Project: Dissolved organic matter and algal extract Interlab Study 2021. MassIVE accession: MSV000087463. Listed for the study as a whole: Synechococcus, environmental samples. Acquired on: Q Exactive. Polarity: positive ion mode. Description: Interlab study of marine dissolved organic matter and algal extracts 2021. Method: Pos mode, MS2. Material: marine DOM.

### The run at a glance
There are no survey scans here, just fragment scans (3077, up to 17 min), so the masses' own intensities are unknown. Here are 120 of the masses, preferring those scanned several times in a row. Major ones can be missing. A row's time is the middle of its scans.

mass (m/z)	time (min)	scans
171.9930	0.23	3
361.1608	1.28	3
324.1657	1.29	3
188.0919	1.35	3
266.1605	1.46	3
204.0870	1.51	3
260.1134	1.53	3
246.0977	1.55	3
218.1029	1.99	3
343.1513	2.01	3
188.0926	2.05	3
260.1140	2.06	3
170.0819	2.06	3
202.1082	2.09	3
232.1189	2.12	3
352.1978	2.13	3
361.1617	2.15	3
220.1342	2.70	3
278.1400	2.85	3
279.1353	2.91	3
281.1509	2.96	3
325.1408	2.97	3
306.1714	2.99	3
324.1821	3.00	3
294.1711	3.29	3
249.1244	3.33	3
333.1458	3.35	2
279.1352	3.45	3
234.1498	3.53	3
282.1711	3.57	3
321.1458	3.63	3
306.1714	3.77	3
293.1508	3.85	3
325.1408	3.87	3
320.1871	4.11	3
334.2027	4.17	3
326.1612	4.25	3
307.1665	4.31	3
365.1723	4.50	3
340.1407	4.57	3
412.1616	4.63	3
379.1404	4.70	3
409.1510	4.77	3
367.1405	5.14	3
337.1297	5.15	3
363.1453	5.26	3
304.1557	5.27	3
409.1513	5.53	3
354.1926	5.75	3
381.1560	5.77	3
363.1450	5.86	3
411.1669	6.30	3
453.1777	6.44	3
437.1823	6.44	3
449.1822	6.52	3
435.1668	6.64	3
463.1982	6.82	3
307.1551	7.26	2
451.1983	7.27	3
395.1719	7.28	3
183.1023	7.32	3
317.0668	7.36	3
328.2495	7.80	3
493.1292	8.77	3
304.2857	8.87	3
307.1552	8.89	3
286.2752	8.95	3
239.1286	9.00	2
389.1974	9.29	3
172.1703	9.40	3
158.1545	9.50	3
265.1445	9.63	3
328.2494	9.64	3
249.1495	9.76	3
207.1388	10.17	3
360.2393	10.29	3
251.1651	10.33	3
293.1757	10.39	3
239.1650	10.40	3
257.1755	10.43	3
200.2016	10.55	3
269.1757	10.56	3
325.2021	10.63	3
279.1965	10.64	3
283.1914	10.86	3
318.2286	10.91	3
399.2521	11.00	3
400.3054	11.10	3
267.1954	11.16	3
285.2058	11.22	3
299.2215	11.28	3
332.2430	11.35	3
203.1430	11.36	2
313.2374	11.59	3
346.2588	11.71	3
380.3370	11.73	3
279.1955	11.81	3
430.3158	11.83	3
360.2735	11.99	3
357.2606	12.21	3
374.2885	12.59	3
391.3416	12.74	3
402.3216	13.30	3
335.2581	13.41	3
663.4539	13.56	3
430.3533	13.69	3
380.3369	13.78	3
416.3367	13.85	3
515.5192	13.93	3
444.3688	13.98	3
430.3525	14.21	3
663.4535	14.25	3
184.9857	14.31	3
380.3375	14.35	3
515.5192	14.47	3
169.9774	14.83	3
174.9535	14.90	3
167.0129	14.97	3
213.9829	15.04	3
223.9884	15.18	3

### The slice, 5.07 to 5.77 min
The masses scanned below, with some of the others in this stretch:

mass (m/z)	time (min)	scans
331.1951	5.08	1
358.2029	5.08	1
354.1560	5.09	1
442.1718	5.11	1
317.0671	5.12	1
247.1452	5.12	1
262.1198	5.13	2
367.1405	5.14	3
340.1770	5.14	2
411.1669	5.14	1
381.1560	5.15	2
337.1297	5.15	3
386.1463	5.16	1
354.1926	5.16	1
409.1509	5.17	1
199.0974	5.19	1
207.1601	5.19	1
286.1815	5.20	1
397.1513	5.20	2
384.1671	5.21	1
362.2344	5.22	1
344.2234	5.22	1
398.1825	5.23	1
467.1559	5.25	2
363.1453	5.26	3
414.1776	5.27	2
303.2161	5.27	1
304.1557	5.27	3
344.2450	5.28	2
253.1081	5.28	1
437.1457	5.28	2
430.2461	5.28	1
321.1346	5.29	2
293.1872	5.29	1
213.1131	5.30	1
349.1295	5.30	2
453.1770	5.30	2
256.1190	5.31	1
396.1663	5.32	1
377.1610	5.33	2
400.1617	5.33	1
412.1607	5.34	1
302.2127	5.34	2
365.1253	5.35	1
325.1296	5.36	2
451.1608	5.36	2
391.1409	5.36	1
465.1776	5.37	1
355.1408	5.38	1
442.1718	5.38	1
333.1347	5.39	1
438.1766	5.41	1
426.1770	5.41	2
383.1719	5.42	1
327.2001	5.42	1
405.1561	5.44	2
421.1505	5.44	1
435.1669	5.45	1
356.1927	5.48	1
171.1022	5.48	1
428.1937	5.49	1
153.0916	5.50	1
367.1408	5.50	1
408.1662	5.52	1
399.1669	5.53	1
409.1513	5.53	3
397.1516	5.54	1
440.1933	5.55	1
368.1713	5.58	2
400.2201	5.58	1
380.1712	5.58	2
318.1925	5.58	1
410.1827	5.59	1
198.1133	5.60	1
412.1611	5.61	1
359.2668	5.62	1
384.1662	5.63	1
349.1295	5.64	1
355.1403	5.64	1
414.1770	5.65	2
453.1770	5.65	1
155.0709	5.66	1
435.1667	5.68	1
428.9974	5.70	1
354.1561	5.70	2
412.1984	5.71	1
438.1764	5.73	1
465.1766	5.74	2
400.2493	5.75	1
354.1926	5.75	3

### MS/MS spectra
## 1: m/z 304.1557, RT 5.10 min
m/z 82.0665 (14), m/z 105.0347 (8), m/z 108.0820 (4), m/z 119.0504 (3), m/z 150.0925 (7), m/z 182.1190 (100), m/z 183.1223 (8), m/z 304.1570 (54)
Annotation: Neutral formula C17H21NO4 ([M+H]+); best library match Cocaine, SMILES COC(=O)C1C(OC(=O)c2ccccc2)CC2CCC1N2C.
Assigned peaks: 82.0665 C5H8N+; 105.0347 C7H5O+ benzoyl; 108.0820 C7H10N+; 119.0504 C8H7O+; 150.0925 C9H12NO+; 182.1190 C10H16NO2+ (piece *C1CC2CCC(C1C(=O)OC)N2C); 304.1570 precursor

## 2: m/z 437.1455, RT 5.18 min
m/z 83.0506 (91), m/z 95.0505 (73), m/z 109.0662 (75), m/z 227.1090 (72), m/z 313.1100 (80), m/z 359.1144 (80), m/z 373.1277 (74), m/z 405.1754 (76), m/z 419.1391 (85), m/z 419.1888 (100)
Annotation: Best ion formula, uncertain: C21H25O10+.
Assigned peaks: 83.0506 C5H7O+; 95.0505 C6H7O+; 109.0662 C7H9O+; 227.1090 C15H15O2+; 313.1100 C18H17O5+; 359.1144 C19H19O7+ loss of C2H6O3; 419.1391 C21H23O9+ loss of H2O

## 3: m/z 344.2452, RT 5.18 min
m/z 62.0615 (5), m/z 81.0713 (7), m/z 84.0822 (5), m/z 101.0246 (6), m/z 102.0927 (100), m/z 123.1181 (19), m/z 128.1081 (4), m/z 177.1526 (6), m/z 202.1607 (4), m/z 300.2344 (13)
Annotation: Ion C18H34NO5+, likely [M+H]+ of C18H33NO5; structure open.
Assigned peaks: 62.0615 C2H8NO+; 81.0713 C6H9+; 84.0822 C5H10N+; 101.0246 C4H5O3+; 102.0927 C5H12NO+; 123.1181 C9H15+; 128.1081 C7H14NO+

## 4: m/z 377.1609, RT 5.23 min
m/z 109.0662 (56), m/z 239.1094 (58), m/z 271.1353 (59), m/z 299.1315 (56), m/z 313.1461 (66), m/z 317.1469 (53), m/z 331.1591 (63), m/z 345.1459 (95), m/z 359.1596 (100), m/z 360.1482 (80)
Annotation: Composition C20H25O7+; not identified further.
Assigned peaks: 109.0662 C7H9O+; 239.1094 C16H15O2+; 271.1353 C17H19O3+; 299.1315 C18H19O4+ loss of C2H6O3; 313.1461 C19H21O4+ loss of CH2O2 + H2O

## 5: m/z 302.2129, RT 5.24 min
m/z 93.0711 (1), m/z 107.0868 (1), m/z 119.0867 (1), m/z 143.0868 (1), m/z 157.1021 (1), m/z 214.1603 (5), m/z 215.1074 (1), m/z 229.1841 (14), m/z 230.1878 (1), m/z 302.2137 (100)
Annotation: Composition C19H28NO2+; not identified further.
Assigned peaks: 93.0711 C7H9+; 107.0868 C8H11+; 119.0867 C9H11+; 143.0868 C11H11+; 157.1021 C12H13+; 214.1603 C15H20N+ loss of C4H8O2; 215.1074 C14H15O2+ loss of C5H13N; 229.1841 C16H23N+•; 302.2137 precursor

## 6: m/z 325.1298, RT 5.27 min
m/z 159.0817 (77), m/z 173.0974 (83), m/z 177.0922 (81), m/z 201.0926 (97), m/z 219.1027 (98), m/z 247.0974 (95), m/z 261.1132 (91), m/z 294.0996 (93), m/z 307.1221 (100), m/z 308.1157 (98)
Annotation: Ion C16H21O7+, likely [M+H]+ of C16H20O7; structure open.
Assigned peaks: 159.0817 C11H11O+; 173.0974 C12H13O+; 177.0922 C11H13O2+; 201.0926 C13H13O2+; 219.1027 C13H15O3+; 247.0974 C14H15O4+ loss of C2H6O3; 261.1132 C15H17O4+ loss of CH2O2 + H2O

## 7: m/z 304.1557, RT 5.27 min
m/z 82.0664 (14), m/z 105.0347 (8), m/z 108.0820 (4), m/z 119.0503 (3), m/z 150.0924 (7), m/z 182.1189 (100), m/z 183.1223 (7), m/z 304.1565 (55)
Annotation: C17H21NO4, seen as [M+H]+. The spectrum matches Cocaine, COC(=O)C1C(OC(=O)c2ccccc2)CC2CCC1N2C (MSI level 2). Regioisomers cannot be ruled out by MS2.
Assigned peaks: 82.0664 C5H8N+; 105.0347 C7H5O+ benzoyl; 108.0820 C7H10N+; 119.0503 C8H7O+; 150.0924 C9H12NO+; 182.1189 C10H16NO2+ (piece *C1CC2CCC(C1C(=O)OC)N2C); 304.1565 precursor

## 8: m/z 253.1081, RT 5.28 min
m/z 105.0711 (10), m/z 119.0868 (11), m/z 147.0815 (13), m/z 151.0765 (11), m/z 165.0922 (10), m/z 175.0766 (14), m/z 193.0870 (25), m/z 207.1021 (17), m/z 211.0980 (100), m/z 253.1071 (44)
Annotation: Composition C13H17O5+; not identified further.
Assigned peaks: 105.0711 C8H9+; 119.0868 C9H11+; 147.0815 C10H11O+; 151.0765 C9H11O2+; 165.0922 C10H13O2+ loss of C3H4O3; 175.0766 C11H11O2+ loss of C2H6O3; 193.0870 C11H13O3+ loss of C2H4O2; 211.0980 C11H15O4+ loss of C2H2O; 253.1071 precursor

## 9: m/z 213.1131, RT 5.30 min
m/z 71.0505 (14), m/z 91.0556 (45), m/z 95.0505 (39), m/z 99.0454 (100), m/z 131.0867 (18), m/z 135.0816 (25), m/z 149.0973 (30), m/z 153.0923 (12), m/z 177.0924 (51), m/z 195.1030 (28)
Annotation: Ion C11H17O4+, likely [M+H]+ of C11H16O4; structure open.
Candidates for C11H16O4 [M+H]+, with the chance of each: 1-(2-methyl-5-oxooxolan-2-yl)hexane-2,5-dione, CC(=O)CCC(=O)CC1(C)CCC(=O)O1 0.28; 4-[(2-methyl-5-oxooxolan-2-yl)methyl]pent-4-enoic acid, C=C(CCC(=O)O)CC1(C)CCC(=O)O1 0.04; something else 0.68
Assigned peaks: 71.0505 C4H7O+; 91.0556 C7H7+; 95.0505 C6H7O+; 99.0454 C5H7O2+; 131.0867 C10H11+; 149.0973 C10H13O+ loss of CH2O2 + H2O; 153.0923 C9H13O2+ loss of C2H4O2; 177.0924 C11H13O2+ loss of 2 H2O; 195.1030 C11H15O3+ loss of H2O

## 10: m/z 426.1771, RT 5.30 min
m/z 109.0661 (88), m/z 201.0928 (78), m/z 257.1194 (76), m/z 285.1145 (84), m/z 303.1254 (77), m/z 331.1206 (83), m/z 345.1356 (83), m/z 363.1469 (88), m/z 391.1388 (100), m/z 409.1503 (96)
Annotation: Best ion formula, uncertain: C20H28NO9+.
Assigned peaks: 109.0661 C7H9O+; 201.0928 C13H13O2+; 257.1194 C16H17O3+; 285.1145 C17H17O4+; 303.1254 C17H19O5+; 331.1206 C18H19O6+; 345.1356 C19H21O6+; 363.1469 C19H23O7+ loss of CH5NO2

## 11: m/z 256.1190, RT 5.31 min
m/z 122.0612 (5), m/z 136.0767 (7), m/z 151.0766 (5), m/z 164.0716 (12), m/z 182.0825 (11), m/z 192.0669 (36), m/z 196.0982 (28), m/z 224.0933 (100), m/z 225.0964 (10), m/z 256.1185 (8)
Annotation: Ion C12H18NO5+, likely [M+H]+ of C12H17NO5; structure open.
Assigned peaks: 122.0612 C7H8NO+; 136.0767 C8H10NO+; 151.0766 C9H11O2+; 164.0716 C9H10NO2+ loss of C3H8O3; 182.0825 C9H12NO3+ loss of C3H6O2; 192.0669 C10H10NO3+; 196.0982 C10H14NO3+ loss of C2H4O2; 224.0933 C11H14NO4+ loss of CH4O; 256.1185 precursor

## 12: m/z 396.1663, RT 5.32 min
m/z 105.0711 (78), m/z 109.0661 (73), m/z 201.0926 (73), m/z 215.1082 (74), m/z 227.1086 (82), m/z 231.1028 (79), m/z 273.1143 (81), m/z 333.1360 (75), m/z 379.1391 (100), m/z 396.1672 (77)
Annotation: Composition C19H26NO8+; not identified further.
Assigned peaks: 105.0711 C8H9+; 109.0661 C7H9O+; 201.0926 C13H13O2+; 215.1082 C14H15O2+; 227.1086 C15H15O2+; 231.1028 C14H15O3+; 273.1143 C16H17O4+; 333.1360 C18H21O6+ loss of CH5NO2; 396.1672 precursor

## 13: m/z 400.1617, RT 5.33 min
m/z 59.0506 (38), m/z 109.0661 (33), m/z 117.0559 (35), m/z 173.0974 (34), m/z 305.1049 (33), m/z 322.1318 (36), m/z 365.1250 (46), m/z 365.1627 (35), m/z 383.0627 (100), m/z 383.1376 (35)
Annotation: Composition C18H26NO9+; not identified further.
Assigned peaks: 59.0506 C3H7O+; 109.0661 C7H9O+; 117.0559 C5H9O3+; 173.0974 C12H13O+; 305.1049 C16H17O6+; 322.1318 C16H20NO6+ loss of C2H6O3; 365.1250 C18H21O8+ loss of H2O + NH3; 383.1376 C18H23O9+ loss of NH3

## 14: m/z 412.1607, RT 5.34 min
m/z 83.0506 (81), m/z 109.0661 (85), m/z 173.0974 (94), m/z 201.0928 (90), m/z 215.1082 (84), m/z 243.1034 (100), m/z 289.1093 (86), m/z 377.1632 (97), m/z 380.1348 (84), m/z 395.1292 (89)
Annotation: Best ion formula, uncertain: C19H26NO9+.
Assigned peaks: 83.0506 C5H7O+; 109.0661 C7H9O+; 173.0974 C12H13O+; 201.0928 C13H13O2+; 215.1082 C14H15O2+; 243.1034 C15H15O3+; 289.1093 C16H17O5+

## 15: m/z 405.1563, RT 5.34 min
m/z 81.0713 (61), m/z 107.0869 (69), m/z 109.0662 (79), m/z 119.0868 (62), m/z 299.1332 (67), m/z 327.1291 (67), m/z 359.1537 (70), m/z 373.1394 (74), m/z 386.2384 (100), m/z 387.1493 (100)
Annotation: Ion C21H25O8+, likely [M+H]+ of C21H24O8; structure open.
Assigned peaks: 81.0713 C6H9+; 107.0869 C8H11+; 109.0662 C7H9O+; 119.0868 C9H11+; 359.1537 C20H23O6+ loss of CH2O2

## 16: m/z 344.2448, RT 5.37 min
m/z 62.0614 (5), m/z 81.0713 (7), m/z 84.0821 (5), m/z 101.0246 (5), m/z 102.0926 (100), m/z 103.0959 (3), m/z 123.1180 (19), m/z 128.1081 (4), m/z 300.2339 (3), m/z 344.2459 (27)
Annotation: Ion C18H34NO5+, likely [M+H]+ of C18H33NO5; structure open.
Assigned peaks: 62.0614 C2H8NO+; 81.0713 C6H9+; 84.0821 C5H10N+; 101.0246 C4H5O3+; 102.0926 C5H12NO+; 123.1180 C9H15+; 128.1081 C7H14NO+; 344.2459 precursor

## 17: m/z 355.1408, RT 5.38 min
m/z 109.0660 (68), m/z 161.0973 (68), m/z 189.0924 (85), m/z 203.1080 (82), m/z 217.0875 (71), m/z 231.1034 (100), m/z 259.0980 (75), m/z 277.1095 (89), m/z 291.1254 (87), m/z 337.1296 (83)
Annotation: Ion C17H23O8+, likely [M+H]+ of C17H22O8; structure open.
Assigned peaks: 109.0660 C7H9O+; 161.0973 C11H13O+; 189.0924 C12H13O2+; 203.1080 C13H15O2+; 217.0875 C13H13O3+; 231.1034 C14H15O3+; 259.0980 C15H15O4+; 277.1095 C15H17O5+ loss of C2H6O3; 291.1254 C16H19O5+ loss of CH2O2 + H2O; 337.1296 C17H21O7+ loss of H2O

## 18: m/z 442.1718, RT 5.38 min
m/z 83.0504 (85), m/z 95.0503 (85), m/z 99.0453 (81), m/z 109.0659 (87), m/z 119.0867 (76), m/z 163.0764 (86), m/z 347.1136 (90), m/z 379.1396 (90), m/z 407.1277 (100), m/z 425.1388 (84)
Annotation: Composition C20H28NO10+; not identified further.
Assigned peaks: 83.0504 C5H7O+; 95.0503 C6H7O+; 99.0453 C5H7O2+; 109.0659 C7H9O+; 119.0867 C9H11+; 163.0764 C10H11O2+; 347.1136 C18H19O7+

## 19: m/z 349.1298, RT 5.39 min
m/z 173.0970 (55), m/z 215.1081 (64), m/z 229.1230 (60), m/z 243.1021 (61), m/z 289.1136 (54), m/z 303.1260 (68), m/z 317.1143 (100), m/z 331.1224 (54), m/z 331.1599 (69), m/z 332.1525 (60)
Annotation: Best ion formula, uncertain: C18H21O7+.
Assigned peaks: 173.0970 C12H13O+; 215.1081 C14H15O2+; 229.1230 C15H17O2+; 303.1260 C17H19O5+ loss of CH2O2

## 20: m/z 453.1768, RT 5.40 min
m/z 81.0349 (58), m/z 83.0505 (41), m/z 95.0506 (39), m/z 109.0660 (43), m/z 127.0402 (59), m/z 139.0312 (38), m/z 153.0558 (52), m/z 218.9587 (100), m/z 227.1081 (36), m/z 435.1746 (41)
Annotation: Ion C22H29O10+, likely [M+H]+ of C22H28O10; structure open.
Assigned peaks: 81.0349 C5H5O+; 83.0505 C5H7O+; 95.0506 C6H7O+; 109.0660 C7H9O+; 127.0402 C6H7O3+; 153.0558 C8H9O3+; 227.1081 C15H15O2+

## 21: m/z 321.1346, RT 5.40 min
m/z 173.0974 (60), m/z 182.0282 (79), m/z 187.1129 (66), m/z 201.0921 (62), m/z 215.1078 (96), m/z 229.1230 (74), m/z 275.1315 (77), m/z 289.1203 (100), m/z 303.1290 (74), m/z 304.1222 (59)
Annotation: Ion C17H21O6+, likely [M+H]+ of C17H20O6; structure open.
Assigned peaks: 173.0974 C12H13O+; 187.1129 C13H15O+; 201.0921 C13H13O2+; 215.1078 C14H15O2+; 229.1230 C15H17O2+ loss of C2H4O4; 275.1315 C16H19O4+ loss of CH2O2

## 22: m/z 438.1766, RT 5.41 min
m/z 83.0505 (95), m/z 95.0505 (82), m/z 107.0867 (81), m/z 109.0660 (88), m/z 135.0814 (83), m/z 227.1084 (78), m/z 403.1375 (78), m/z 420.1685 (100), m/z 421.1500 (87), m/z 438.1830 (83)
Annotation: Best ion formula, uncertain: C21H28NO9+.
Assigned peaks: 83.0505 C5H7O+; 95.0505 C6H7O+; 107.0867 C8H11+; 109.0660 C7H9O+; 227.1084 C15H15O2+; 420.1685 C21H26NO8+ loss of H2O; 438.1830 precursor

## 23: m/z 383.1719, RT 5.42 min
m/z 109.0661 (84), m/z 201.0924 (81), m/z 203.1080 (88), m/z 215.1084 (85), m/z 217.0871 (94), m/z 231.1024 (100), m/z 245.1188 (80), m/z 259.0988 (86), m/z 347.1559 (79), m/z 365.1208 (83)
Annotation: Best ion formula, uncertain: C19H27O8+.
Assigned peaks: 109.0661 C7H9O+; 201.0924 C13H13O2+; 203.1080 C13H15O2+; 215.1084 C14H15O2+; 217.0871 C13H13O3+; 231.1024 C14H15O3+; 245.1188 C15H17O3+

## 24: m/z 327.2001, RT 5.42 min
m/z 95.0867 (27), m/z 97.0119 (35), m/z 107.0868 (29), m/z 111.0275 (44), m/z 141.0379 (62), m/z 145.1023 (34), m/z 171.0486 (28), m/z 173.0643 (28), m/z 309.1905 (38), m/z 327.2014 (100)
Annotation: Composition C18H31O3S+; not identified further.
Assigned peaks: 95.0867 C7H11+; 97.0119 C5H5S+; 107.0868 C8H11+; 111.0275 C6H7S+; 141.0379 C7H9OS+; 171.0486 C8H11O2S+; 173.0643 C8H13O2S+; 309.1905 C18H29O2S+ loss of H2O; 327.2014 precursor

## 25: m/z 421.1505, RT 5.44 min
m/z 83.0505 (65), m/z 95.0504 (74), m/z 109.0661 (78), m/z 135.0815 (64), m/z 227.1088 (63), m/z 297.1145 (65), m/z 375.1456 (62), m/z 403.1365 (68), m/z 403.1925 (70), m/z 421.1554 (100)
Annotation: Composition C21H25O9+; not identified further.
Assigned peaks: 83.0505 C5H7O+; 95.0504 C6H7O+; 109.0661 C7H9O+; 227.1088 C15H15O2+; 297.1145 C18H17O4+; 375.1456 C20H23O7+ loss of CH2O2; 421.1554 precursor

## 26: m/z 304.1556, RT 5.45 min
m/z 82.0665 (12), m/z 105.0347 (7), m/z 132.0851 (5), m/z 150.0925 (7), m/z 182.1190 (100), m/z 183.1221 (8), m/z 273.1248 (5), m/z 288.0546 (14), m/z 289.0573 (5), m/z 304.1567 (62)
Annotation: Ion C17H22NO4+, likely [M+H]+ of C17H21NO4; structure open. Likely class: Benzene and substituted derivatives.
Assigned peaks: 82.0665 C5H8N+; 105.0347 C7H5O+; 150.0925 C9H12NO+; 182.1190 C10H16NO2+; 304.1567 precursor

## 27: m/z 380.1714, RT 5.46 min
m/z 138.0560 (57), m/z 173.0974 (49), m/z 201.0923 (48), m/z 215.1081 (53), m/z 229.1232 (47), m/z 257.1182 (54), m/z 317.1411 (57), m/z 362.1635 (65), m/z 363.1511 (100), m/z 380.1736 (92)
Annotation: Composition C19H26NO7+; not identified further.
Assigned peaks: 173.0974 C12H13O+; 201.0923 C13H13O2+; 215.1081 C14H15O2+; 229.1232 C15H17O2+; 257.1182 C16H17O3+; 317.1411 C18H21O5+ loss of CH5NO2; 362.1635 C19H24NO6+ loss of H2O; 380.1736 precursor

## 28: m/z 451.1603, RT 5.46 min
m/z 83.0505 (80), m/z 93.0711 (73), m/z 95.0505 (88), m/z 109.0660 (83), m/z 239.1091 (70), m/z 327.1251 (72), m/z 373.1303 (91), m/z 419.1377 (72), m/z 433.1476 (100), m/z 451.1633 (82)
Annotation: Ion C22H27O10+, likely [M+H]+ of C22H26O10; structure open.
Assigned peaks: 83.0505 C5H7O+; 93.0711 C7H9+; 95.0505 C6H7O+; 109.0660 C7H9O+; 239.1091 C16H15O2+; 327.1251 C19H19O5+; 373.1303 C20H21O7+ loss of C2H6O3; 419.1377 C21H23O9+ loss of CH4O; 451.1633 precursor

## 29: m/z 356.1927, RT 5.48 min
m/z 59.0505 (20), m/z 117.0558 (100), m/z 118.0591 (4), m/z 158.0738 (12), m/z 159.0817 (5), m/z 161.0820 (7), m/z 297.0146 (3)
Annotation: Ion C14H30NO9+, likely [M+NH4]+ of C14H26O9; structure open.
Candidates for C14H26O9 [M+NH4]+, with the chance of each: COC(=O)COCCOCCOCCOCCOCC(=O)OC 0.10; something else 0.90
Assigned peaks: 59.0505 C3H7O+; 117.0558 C5H9O3+; 158.0738 C11H10O+•; 159.0817 C11H11O+; 161.0820 C7H13O4+

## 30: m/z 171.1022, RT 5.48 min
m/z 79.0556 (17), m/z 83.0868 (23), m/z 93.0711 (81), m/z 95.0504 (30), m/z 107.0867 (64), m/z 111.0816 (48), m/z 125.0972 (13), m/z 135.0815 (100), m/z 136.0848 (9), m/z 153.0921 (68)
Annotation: Ion C9H15O3+, likely [M+H]+ of C9H14O3; structure open.
Candidates for C9H14O3 [M+H]+, with the chance of each: 5-(4-oxopentyl)oxolan-2-one, CC(=O)CCCC1CCC(=O)O1 0.29; 6-(3-oxobutyl)oxan-2-one, CC(=O)CCC1CCCC(=O)O1 0.08; something else 0.63
Assigned peaks: 79.0556 C6H7+ loss of C3H8O3; 83.0868 C6H11+ loss of C3H4O3; 93.0711 C7H9+ loss of C2H6O3; 95.0504 C6H7O+ loss of C3H8O2; 107.0867 C8H11+ loss of CH2O2 + H2O; 111.0816 C7H11O+ loss of C2H4O2; 125.0972 C8H13O+ loss of CH2O2; 153.0921 C9H13O2+ loss of H2O

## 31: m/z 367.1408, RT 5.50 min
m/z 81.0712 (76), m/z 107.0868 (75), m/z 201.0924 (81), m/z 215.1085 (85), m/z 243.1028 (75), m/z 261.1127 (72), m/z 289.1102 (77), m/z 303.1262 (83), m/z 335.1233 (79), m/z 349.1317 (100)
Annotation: Ion C18H23O8+, likely [M+H]+ of C18H22O8; structure open.
Candidates for C18H22O8 [M+H]+, with the chance of each: CC(O)C1OC(=O)CC2=C1C(O)C1OC(=O)C3(C)C(O)C4OC4C2(C)C13 0.16; CC(O)c1oc(=O)cc2c1CC1OC(=O)C3(C)C(O)C(O)C(O)C2(C)C13 (in silico) 0.07; something else 0.77
Assigned peaks: 81.0712 C6H9+; 107.0868 C8H11+; 201.0924 C13H13O2+; 215.1085 C14H15O2+; 243.1028 C15H15O3+; 289.1102 C16H17O5+ loss of C2H6O3; 303.1262 C17H19O5+ loss of CH2O2 + H2O; 349.1317 C18H21O7+ loss of H2O

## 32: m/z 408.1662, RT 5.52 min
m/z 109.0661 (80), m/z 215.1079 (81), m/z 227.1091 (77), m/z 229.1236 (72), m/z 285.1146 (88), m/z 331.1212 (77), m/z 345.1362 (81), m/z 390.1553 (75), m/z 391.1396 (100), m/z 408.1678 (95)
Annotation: Best ion formula, uncertain: C20H26NO8+.
Assigned peaks: 109.0661 C7H9O+; 215.1079 C14H15O2+; 227.1091 C15H15O2+; 229.1236 C15H17O2+; 285.1146 C17H17O4+; 331.1212 C18H19O6+ loss of C2H7NO2; 345.1362 C19H21O6+ loss of CH5NO2; 408.1678 precursor

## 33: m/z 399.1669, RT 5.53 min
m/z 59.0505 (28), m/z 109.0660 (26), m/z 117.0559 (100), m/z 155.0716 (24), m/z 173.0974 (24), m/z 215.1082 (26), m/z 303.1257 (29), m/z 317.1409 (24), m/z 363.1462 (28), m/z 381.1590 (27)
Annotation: Best ion formula, uncertain: C19H27O9+.
Assigned peaks: 59.0505 C3H7O+; 109.0660 C7H9O+; 117.0559 C5H9O3+; 155.0716 C8H11O3+; 173.0974 C12H13O+; 215.1082 C14H15O2+; 303.1257 C17H19O5+; 317.1409 C18H21O5+; 363.1462 C19H23O7+ loss of 2 H2O; 381.1590 C19H25O8+ loss of H2O

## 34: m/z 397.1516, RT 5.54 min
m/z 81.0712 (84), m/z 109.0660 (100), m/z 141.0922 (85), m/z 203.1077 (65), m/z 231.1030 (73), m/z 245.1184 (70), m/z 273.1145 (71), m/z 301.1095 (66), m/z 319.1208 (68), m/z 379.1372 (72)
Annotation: Ion C19H25O9+, likely [M+H]+ of C19H24O9; structure open.
Assigned peaks: 81.0712 C6H9+; 109.0660 C7H9O+; 141.0922 C8H13O2+; 203.1077 C13H15O2+; 231.1030 C14H15O3+; 245.1184 C15H17O3+; 273.1145 C16H17O4+; 301.1095 C17H17O5+; 319.1208 C17H19O6+ loss of C2H6O3

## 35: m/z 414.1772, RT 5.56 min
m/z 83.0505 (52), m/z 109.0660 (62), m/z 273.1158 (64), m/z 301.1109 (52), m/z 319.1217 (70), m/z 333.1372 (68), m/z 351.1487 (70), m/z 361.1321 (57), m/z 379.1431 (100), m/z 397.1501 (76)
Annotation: Composition C19H28NO9+; not identified further.
Assigned peaks: 83.0505 C5H7O+; 109.0660 C7H9O+; 273.1158 C16H17O4+; 301.1109 C17H17O5+; 319.1217 C17H19O6+; 333.1372 C18H21O6+; 361.1321 C19H21O7+ loss of 2 H2O + NH3; 379.1431 C19H23O8+ loss of H2O + NH3

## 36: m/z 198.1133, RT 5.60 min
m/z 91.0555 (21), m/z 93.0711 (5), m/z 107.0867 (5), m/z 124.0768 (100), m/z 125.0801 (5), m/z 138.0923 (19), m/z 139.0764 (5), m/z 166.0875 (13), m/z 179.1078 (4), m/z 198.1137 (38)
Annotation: Composition C10H16NO3+; not identified further.
Assigned peaks: 91.0555 C7H7+; 93.0711 C7H9+; 107.0867 C8H11+ loss of C2H5NO3; 124.0768 C7H10NO+ loss of C3H6O2; 138.0923 C8H12NO+ loss of C2H4O2; 139.0764 C8H11O2+ loss of C2H5NO; 166.0875 C9H12NO2+ loss of CH4O; 198.1137 precursor

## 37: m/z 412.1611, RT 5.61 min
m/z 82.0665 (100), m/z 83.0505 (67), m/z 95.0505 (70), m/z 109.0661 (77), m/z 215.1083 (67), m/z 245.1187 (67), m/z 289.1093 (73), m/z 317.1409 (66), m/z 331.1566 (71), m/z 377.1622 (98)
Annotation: Best ion formula, uncertain: C19H26NO9+.
Assigned peaks: 83.0505 C5H7O+; 95.0505 C6H7O+; 109.0661 C7H9O+; 215.1083 C14H15O2+; 245.1187 C15H17O3+; 289.1093 C16H17O5+; 317.1409 C18H21O5+ loss of CH5NO4

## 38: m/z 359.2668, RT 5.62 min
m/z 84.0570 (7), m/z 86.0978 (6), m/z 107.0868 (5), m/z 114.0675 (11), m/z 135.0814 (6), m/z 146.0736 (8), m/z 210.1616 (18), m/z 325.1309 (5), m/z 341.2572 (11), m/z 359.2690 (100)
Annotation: Best ion formula, uncertain: C17H35N4O4+.
Assigned peaks: 84.0570 C3H6N3+; 86.0978 C5H12N+; 107.0868 C8H11+; 114.0675 C4H8N3O+; 146.0736 C10H10O+•; 210.1616 C11H20N3O+; 341.2572 C17H33N4O3+ loss of H2O; 359.2690 precursor

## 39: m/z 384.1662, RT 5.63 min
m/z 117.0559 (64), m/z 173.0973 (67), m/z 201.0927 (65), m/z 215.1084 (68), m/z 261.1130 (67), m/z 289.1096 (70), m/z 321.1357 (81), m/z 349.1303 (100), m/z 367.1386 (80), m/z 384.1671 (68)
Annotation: Composition C18H26NO8+; not identified further.
Assigned peaks: 117.0559 C5H9O3+; 173.0973 C12H13O+; 201.0927 C13H13O2+; 215.1084 C14H15O2+; 261.1130 C15H17O4+; 289.1096 C16H17O5+; 321.1357 C17H21O6+ loss of CH5NO2; 349.1303 C18H21O7+ loss of H2O + NH3; 384.1671 precursor

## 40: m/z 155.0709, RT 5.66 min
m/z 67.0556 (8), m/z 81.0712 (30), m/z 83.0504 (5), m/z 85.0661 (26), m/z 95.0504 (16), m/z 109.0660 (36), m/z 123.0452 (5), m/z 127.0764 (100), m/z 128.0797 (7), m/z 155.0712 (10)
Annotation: Composition C8H11O3+; not identified further.
Assigned peaks: 67.0556 C5H7+ loss of C3H4O3; 81.0712 C6H9+ loss of C2H2O3; 83.0504 C5H7O+ loss of C3H4O2; 85.0661 C5H9O+ loss of C3H2O2; 95.0504 C6H7O+ loss of C2H4O2; 109.0660 C7H9O+ loss of CH2O2; 123.0452 C7H7O2+ loss of CH4O; 127.0764 C7H11O2+ loss of CO; 155.0712 precursor

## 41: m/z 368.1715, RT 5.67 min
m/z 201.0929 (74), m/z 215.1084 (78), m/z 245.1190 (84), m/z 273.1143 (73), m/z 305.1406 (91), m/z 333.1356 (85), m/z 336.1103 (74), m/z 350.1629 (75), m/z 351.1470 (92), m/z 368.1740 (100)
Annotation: Composition C18H26NO7+; not identified further.
Assigned peaks: 201.0929 C13H13O2+; 215.1084 C14H15O2+; 245.1190 C15H17O3+; 273.1143 C16H17O4+; 305.1406 C17H21O5+ loss of CH5NO2; 333.1356 C18H21O6+ loss of H2O + NH3; 350.1629 C18H24NO6+ loss of H2O; 351.1470 C18H23O7+ loss of NH3; 368.1740 precursor

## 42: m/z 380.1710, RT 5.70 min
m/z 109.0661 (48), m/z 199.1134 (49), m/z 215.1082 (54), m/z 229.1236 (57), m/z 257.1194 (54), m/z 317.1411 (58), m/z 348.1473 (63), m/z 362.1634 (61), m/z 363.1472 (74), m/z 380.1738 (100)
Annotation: Composition C19H26NO7+; not identified further.
Assigned peaks: 109.0661 C7H9O+; 199.1134 C14H15O+; 215.1082 C14H15O2+; 229.1236 C15H17O2+; 257.1194 C16H17O3+; 317.1411 C18H21O5+ loss of CH5NO2; 348.1473 C18H22NO6+ loss of CH4O; 362.1634 C19H24NO6+ loss of H2O; 363.1472 C19H23O7+ loss of NH3; 380.1738 precursor

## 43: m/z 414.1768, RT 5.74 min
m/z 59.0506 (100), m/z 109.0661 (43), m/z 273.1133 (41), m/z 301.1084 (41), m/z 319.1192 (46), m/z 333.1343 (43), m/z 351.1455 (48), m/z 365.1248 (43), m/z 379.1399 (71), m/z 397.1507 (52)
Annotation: Composition C19H28NO9+; not identified further.
Assigned peaks: 59.0506 C3H7O+; 109.0661 C7H9O+; 273.1133 C16H17O4+; 301.1084 C17H17O5+; 319.1192 C17H19O6+; 333.1343 C18H21O6+; 351.1455 C18H23O7+ loss of CH5NO2; 365.1248 C18H21O8+; 379.1399 C19H23O8+ loss of H2O + NH3; 397.1507 C19H25O9+ loss of NH3

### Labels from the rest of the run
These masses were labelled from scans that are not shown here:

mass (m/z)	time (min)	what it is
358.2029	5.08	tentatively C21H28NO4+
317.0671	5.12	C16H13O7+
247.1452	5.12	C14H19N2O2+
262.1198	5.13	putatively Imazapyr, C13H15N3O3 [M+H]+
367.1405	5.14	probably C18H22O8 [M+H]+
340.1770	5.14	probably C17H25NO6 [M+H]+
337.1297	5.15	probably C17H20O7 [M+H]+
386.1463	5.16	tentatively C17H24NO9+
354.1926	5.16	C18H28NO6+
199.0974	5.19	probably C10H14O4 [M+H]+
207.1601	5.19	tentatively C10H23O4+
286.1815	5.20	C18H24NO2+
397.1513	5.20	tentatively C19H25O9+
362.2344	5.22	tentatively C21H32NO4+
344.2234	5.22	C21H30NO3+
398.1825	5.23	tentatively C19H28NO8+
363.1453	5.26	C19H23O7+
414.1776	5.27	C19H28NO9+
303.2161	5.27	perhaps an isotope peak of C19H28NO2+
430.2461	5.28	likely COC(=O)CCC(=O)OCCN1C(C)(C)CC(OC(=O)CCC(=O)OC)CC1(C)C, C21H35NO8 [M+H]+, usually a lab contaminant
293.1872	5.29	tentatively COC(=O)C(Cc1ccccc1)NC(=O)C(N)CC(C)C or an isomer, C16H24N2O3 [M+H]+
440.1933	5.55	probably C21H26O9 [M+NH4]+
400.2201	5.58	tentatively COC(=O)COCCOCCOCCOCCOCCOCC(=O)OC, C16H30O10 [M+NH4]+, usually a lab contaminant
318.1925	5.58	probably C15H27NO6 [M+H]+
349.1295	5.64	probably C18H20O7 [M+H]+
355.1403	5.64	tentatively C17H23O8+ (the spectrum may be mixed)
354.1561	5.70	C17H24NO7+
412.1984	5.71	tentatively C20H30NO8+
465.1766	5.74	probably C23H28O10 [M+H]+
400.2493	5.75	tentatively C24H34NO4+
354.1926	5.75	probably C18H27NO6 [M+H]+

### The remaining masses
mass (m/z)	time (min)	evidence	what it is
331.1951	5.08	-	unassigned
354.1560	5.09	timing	probably [M+NH4]+ of the molecule that gives 337.1297 (C17H20O7)
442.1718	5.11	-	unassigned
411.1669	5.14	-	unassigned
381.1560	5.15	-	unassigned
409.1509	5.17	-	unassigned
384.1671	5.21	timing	probably [M+NH4]+ of the molecule that gives 367.1405 (C18H22O8)
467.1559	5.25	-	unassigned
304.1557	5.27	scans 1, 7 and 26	putatively Cocaine, C17H21NO4 [M+H]+
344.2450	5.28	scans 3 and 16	probably C18H33NO5 [M+H]+
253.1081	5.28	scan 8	C13H17O5+
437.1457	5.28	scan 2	tentatively C21H25O10+
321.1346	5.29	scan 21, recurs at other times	probably C17H20O6 [M+H]+ (perhaps background, or a peak's tail)
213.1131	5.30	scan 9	probably C11H16O4 [M+H]+
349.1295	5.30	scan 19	tentatively C18H21O7+
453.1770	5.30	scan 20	probably C22H28O10 [M+H]+
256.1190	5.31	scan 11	probably C12H17NO5 [M+H]+
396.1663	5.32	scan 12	C19H26NO8+
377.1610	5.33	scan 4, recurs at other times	C20H25O7+ (perhaps background, or a peak's tail)
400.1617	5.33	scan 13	C18H26NO9+
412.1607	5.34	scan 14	tentatively C19H26NO9+
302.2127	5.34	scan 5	C19H28NO2+
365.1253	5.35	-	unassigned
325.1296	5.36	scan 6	probably C16H20O7 [M+H]+
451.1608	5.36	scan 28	probably C22H26O10 [M+H]+
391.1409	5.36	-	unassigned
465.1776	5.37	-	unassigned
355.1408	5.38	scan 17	probably C17H22O8 [M+H]+
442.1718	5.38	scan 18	C20H28NO10+
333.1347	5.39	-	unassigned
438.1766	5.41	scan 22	tentatively C21H28NO9+
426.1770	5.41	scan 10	tentatively C20H28NO9+
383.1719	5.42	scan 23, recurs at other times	tentatively C19H27O8+ (perhaps background, or a peak's tail)
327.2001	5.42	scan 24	C18H31O3S+
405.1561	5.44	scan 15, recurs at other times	probably C21H24O8 [M+H]+ (perhaps background, or a peak's tail)
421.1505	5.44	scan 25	C21H25O9+
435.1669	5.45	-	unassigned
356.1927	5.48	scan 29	probably C14H26O9 [M+NH4]+
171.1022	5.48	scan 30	probably C9H14O3 [M+H]+
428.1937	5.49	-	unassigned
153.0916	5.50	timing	probably [M+H-H2O]+ of the molecule that gives 171.1022 (C9H14O3)
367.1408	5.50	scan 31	probably C18H22O8 [M+H]+
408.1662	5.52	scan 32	tentatively C20H26NO8+
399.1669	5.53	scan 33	tentatively C19H27O9+
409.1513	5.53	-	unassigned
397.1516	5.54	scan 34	probably C19H24O9 [M+H]+
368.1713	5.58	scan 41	C18H26NO7+
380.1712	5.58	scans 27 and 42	C19H26NO7+
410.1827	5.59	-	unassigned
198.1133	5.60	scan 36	C10H16NO3+
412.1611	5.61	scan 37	tentatively C19H26NO9+
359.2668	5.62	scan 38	tentatively C17H35N4O4+
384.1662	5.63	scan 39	C18H26NO8+
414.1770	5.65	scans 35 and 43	C19H28NO9+
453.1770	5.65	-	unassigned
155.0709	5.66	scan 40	C8H11O3+
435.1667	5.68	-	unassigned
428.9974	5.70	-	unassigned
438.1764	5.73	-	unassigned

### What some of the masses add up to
- At 5.14 min, 2 masses probably come from one molecule, C18H22O8: 367.1405 [M+H]+ and 384.1671 [M+NH4]+.
- At 5.15 min, 2 masses probably come from one molecule, C17H20O7: 337.1297 [M+H]+ and 354.1560 [M+NH4]+.
- At 5.48 min, 2 masses probably come from one molecule, C9H14O3: 171.1022 [M+H]+ and 153.0916 [M+H-H2O]+.